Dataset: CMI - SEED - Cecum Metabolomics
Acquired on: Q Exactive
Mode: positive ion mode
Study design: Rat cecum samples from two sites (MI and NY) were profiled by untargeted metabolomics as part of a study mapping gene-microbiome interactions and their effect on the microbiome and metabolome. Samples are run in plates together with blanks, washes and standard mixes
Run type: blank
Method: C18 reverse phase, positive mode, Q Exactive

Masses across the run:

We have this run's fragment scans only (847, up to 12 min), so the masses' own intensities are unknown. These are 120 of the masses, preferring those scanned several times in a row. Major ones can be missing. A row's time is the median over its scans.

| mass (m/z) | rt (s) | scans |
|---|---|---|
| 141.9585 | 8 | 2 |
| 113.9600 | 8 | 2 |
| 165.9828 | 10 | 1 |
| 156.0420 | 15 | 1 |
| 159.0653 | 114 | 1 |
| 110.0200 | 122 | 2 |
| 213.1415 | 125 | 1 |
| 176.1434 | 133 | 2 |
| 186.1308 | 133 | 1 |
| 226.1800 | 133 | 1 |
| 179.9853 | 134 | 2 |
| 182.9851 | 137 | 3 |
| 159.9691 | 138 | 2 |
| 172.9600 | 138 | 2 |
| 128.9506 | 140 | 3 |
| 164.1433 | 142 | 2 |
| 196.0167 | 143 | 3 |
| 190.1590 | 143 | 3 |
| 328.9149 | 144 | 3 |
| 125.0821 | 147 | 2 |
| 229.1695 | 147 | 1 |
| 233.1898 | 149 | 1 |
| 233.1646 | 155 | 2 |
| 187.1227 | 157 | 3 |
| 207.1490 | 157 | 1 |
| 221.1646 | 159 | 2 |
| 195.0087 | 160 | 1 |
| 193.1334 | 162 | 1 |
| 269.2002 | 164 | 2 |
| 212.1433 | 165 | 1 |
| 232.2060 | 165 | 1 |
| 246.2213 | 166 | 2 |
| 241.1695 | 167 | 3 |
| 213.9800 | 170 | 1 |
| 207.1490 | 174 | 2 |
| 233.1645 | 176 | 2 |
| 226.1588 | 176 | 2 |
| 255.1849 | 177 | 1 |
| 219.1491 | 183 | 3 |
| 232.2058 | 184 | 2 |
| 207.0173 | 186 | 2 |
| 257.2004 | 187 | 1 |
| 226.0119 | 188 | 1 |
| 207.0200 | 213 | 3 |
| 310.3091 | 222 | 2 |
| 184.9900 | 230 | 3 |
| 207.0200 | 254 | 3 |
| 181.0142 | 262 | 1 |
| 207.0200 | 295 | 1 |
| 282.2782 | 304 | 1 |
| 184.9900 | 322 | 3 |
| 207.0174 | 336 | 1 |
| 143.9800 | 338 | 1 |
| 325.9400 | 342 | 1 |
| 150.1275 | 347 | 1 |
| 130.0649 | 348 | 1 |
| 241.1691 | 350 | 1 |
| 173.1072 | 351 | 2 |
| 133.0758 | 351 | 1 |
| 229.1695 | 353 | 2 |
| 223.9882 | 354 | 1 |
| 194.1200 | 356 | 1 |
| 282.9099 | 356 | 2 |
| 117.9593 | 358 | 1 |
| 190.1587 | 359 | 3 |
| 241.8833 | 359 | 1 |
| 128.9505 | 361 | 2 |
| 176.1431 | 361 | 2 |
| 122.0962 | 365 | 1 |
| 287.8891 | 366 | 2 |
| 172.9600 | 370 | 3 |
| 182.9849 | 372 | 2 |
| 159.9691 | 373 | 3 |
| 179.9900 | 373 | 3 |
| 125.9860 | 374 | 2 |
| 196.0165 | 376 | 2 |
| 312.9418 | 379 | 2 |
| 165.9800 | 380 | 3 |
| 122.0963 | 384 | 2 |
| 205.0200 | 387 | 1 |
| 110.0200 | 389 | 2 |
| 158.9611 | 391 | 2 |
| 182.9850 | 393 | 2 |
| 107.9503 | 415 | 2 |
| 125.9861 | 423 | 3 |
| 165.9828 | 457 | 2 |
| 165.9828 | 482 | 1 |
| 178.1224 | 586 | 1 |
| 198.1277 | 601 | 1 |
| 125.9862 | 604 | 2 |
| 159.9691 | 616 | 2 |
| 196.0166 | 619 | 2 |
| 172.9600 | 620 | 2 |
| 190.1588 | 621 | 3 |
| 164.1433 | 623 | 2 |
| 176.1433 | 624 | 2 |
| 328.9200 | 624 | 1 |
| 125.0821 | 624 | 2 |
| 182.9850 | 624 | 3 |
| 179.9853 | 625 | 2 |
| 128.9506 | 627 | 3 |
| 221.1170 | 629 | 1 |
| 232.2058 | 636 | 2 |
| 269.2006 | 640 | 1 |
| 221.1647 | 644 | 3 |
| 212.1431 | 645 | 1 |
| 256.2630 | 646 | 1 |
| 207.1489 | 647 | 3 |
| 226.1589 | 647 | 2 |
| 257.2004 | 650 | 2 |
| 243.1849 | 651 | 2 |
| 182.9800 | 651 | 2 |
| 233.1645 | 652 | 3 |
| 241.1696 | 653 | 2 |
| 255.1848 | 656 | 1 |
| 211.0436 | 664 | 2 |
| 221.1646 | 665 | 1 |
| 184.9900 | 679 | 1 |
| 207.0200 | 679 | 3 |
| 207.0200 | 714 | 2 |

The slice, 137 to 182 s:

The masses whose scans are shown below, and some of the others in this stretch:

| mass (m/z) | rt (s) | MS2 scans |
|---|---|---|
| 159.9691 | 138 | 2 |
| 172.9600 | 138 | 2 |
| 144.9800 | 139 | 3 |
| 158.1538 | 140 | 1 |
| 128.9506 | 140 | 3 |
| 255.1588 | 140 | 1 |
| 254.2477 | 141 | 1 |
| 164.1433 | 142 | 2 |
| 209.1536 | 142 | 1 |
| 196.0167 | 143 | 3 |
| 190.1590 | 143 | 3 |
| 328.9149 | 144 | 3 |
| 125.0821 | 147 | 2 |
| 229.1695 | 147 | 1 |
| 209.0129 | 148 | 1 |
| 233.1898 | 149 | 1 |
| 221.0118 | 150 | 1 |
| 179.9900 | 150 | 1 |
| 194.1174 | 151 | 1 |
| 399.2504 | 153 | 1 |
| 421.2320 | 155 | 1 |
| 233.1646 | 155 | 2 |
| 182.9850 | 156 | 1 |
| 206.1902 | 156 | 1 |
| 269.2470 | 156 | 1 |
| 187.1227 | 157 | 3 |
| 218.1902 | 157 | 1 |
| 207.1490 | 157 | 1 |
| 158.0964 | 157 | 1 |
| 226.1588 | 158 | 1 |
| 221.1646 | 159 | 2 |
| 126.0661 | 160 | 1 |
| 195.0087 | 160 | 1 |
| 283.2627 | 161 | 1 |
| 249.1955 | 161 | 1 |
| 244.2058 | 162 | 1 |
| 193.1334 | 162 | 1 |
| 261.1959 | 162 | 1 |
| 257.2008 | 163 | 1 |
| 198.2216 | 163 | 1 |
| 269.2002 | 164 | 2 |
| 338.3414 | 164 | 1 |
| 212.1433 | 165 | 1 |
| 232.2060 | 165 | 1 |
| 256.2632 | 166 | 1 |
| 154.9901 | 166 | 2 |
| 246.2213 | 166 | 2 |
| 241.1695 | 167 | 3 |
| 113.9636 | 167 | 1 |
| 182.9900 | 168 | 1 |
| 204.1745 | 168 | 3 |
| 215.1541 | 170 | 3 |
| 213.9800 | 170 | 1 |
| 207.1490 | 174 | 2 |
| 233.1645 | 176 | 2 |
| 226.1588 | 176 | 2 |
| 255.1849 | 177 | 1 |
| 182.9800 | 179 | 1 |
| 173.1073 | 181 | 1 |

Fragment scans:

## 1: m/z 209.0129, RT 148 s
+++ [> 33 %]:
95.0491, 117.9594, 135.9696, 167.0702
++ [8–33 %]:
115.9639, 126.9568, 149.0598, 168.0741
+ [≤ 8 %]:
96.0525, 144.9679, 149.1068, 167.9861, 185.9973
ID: Reads as inorganic or metal-containing ion. A better scan would help confirm this. Confidence 0.78.

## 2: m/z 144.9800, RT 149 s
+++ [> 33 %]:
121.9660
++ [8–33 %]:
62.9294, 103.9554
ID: Reads as inorganic or metal-containing ion. A better scan would help confirm this. Confidence 0.78.

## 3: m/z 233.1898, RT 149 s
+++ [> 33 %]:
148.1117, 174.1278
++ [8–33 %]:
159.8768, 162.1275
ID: Composition C16H25O+; not identified further. A better scan would help confirm this.

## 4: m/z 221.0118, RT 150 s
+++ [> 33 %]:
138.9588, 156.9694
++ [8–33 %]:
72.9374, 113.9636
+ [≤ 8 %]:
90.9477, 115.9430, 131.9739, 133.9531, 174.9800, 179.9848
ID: Reads as inorganic or metal-containing ion. Confidence 0.80.

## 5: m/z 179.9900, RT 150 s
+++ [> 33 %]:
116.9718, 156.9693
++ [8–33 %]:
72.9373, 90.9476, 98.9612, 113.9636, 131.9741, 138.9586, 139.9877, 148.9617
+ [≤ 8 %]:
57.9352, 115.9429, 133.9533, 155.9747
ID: Reads as inorganic or metal-containing ion. Confidence 0.80.

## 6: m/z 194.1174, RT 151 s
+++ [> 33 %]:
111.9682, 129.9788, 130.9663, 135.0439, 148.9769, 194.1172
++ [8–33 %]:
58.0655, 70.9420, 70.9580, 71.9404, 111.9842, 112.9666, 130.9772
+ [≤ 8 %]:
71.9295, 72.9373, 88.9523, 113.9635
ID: Likely formula C11H16NO2 ([M]+, ion C11H16NO2+). Some main peaks are unassigned, so the spectrum may be mixed.

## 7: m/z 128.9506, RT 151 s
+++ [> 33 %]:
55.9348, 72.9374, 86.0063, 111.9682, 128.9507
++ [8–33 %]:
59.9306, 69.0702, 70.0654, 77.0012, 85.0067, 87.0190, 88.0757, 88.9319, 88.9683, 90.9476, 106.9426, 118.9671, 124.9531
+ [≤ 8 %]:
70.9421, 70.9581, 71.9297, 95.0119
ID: Reads as inorganic or metal-containing ion. Confidence 0.80.

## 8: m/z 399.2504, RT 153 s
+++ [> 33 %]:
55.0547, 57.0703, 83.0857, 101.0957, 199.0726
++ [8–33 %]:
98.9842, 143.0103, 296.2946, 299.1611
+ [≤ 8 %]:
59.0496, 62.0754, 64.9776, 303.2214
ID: Composition C18H40O7P+; not identified further. Confidence 1.00.
Annotated peaks:
  299.1611 = C12H28O6P+
  199.0726 = C6H16O5P+
  143.0103 = C2H8O5P+
  101.0957 = C6H13O+
  98.9842 = H4O4P+
  83.0857 = C6H11+
  59.0496 = C3H7O+
  57.0703 = C4H9+
  55.0547 = C4H7+

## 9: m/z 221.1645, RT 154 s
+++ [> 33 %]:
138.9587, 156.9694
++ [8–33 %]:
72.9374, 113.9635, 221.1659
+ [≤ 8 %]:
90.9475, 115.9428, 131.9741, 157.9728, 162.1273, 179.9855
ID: Reads as inorganic or metal-containing ion. Confidence 0.80.

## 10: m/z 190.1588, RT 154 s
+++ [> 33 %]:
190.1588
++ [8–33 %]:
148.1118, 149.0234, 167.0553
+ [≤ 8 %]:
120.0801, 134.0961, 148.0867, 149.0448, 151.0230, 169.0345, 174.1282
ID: Composition C13H20N+; not identified further. A better scan would help confirm this.

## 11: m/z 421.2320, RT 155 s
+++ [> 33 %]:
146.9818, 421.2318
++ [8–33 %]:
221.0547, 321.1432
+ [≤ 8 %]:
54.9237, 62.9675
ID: Tentatively Tri(butoxyethyl)phosphate, CCCCOCCOP(=O)(OCCOCCCC)OCCOCCCC (C18H39O7P, [M+Na]+). Confidence 0.60.
Structure candidates for C18H39O7P [M+Na]+, most likely first:
  Tri(butoxyethyl)phosphate, CCCCOCCOP(=O)(OCCOCCCC)OCCOCCCC 0.69
  not listed 0.31
Annotated peaks:
  421.2318 = C18H39NaO7P+ (precursor)
  321.1432 = C12H27NaO6P+
  221.0547 = C6H15NaO5P+
  146.9818 = C2H5NaO4P+

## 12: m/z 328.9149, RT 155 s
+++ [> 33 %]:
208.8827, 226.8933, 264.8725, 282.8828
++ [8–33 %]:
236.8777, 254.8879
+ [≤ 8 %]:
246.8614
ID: Reads as inorganic or metal-containing ion. Confidence 0.80.

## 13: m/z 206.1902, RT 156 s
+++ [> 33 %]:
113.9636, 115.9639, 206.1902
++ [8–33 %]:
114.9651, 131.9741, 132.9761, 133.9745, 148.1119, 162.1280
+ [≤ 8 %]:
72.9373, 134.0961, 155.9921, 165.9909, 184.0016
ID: No confident match or formula.

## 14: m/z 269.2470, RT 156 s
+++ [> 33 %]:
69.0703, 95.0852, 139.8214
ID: Likely formula C17H32O2 ([M+H]+, ion C17H33O2+). Confidence 0.76.
Annotated peaks:
  95.0852 = C7H11+
  69.0703 = C5H9+

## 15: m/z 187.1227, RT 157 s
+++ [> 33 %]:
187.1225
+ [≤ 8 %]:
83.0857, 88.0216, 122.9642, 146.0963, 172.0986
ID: Unknown.

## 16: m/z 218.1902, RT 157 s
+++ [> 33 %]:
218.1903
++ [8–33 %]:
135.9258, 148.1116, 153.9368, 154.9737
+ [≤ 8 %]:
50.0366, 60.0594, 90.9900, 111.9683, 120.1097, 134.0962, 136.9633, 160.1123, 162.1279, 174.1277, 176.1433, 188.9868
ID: Best ion formula, uncertain: C15H24N+.

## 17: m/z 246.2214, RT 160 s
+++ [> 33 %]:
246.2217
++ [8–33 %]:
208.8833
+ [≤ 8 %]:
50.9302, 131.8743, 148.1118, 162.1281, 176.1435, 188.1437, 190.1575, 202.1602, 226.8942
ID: Best ion formula, uncertain: C17H28N+.

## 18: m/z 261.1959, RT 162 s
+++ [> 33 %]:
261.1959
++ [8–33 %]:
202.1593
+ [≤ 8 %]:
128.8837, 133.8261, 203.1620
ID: Likely formula C16H24N2O ([M+H]+, ion C16H25N2O+).

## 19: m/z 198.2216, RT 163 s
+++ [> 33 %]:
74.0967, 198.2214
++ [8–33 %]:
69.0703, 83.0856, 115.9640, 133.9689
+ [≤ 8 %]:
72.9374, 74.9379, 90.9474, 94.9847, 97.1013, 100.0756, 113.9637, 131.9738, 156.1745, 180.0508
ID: Likely formula C13H27N ([M+H]+, ion C13H28N+). Confidence 0.76.
Annotated peaks:
  198.2214 = C13H28N+ (precursor)
  156.1745 = C10H22N+ (loss of C3H6)
  97.1013 = C7H13+
  83.0856 = C6H11+
  74.0967 = C4H12N+
  69.0703 = C5H9+

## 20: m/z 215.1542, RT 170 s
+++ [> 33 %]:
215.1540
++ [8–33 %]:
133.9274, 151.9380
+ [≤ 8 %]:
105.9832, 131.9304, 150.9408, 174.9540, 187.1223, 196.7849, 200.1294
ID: Reads as inorganic or metal-containing ion. A better scan would help confirm this. Confidence 0.78.

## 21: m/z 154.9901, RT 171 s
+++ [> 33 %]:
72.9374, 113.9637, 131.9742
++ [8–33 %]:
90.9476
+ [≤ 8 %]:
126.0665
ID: Reads as inorganic or metal-containing ion. Confidence 0.80.

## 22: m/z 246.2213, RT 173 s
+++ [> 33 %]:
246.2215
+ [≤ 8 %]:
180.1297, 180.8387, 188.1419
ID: Best ion formula, uncertain: C17H28N+.

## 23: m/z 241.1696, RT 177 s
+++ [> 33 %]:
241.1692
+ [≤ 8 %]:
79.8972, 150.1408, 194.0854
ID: Likely formula C16H20N2 ([M+H]+, ion C16H21N2+).

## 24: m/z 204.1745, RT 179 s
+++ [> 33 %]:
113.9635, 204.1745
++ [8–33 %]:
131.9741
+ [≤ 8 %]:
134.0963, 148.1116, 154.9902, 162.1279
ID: Best ion formula, uncertain: C14H22N+. The call may need more than this one scan.

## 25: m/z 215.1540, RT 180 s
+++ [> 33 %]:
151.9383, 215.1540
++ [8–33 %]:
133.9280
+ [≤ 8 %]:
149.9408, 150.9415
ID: Reads as inorganic or metal-containing ion. Confidence 0.80.

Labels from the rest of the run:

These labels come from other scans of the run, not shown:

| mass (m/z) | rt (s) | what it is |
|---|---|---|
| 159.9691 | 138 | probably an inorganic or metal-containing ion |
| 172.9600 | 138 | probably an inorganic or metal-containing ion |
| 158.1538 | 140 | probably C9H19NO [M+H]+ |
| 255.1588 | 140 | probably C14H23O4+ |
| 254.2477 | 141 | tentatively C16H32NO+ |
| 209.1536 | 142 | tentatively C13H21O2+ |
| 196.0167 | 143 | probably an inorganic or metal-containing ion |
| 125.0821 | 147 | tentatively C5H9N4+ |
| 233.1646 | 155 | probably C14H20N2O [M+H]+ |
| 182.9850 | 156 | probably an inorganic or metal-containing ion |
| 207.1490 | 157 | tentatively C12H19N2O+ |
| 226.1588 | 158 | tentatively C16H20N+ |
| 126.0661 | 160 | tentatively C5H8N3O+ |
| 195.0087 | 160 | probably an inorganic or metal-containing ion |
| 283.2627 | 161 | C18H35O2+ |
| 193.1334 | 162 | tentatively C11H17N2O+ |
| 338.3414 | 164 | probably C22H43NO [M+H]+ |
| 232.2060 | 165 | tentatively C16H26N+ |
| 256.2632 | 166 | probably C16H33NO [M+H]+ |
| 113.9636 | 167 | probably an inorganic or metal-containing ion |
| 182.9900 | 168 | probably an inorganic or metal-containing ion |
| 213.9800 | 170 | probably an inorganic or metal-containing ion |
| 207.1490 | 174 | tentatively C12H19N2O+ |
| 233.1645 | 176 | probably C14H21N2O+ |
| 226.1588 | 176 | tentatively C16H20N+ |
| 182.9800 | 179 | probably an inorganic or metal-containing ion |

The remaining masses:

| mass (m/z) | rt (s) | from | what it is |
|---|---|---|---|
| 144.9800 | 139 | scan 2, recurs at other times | probably an inorganic or metal-containing ion (perhaps background, or a peak's tail) |
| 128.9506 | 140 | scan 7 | probably an inorganic or metal-containing ion |
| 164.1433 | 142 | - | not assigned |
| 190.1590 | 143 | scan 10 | probably C13H20N+ |
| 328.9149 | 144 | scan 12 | probably an inorganic or metal-containing ion |
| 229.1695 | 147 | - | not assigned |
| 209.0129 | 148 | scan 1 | probably an inorganic or metal-containing ion |
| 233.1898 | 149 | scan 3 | probably C16H25O+ |
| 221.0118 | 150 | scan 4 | probably an inorganic or metal-containing ion |
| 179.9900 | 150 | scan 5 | probably an inorganic or metal-containing ion |
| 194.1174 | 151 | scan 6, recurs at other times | probably C11H16NO2 [M]+ (the spectrum may be mixed) (perhaps background, or a peak's tail) |
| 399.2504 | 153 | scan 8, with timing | probably [M+H]+ of the molecule that gives 421.2320 (tentatively Tri(butoxyethyl)phosphate), usually a lab contaminant |
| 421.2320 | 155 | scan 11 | tentatively Tri(butoxyethyl)phosphate, C18H39O7P [M+Na]+, usually a lab contaminant |
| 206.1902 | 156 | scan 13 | not assigned |
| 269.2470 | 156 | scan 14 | probably C17H32O2 [M+H]+ |
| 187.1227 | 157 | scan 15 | not assigned |
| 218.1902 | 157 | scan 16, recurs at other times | tentatively C15H24N+ (perhaps background, or a peak's tail) |
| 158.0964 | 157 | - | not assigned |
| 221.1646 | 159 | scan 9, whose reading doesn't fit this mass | not assigned |
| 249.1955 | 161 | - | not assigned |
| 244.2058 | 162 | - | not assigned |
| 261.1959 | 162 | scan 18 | probably C16H24N2O [M+H]+ |
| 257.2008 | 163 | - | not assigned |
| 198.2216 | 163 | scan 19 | probably C13H27N [M+H]+ |
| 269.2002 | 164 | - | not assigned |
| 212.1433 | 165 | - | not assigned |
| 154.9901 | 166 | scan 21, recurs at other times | probably an inorganic or metal-containing ion (perhaps background, or a peak's tail) |
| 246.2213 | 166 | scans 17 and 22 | tentatively C17H28N+ |
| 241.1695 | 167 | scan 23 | probably C16H20N2 [M+H]+ |
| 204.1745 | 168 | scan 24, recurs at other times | tentatively C14H22N+ (perhaps background, or a peak's tail) |
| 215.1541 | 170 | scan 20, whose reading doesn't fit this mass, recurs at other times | not assigned (perhaps background, or a peak's tail) |
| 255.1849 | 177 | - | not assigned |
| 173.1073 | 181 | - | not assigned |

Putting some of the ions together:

- At 155 s, 2 masses probably come from one molecule, tentatively Tri(butoxyethyl)phosphate (C18H39O7P), usually a lab contaminant: 421.2320 [M+Na]+ and 399.2504 [M+H]+.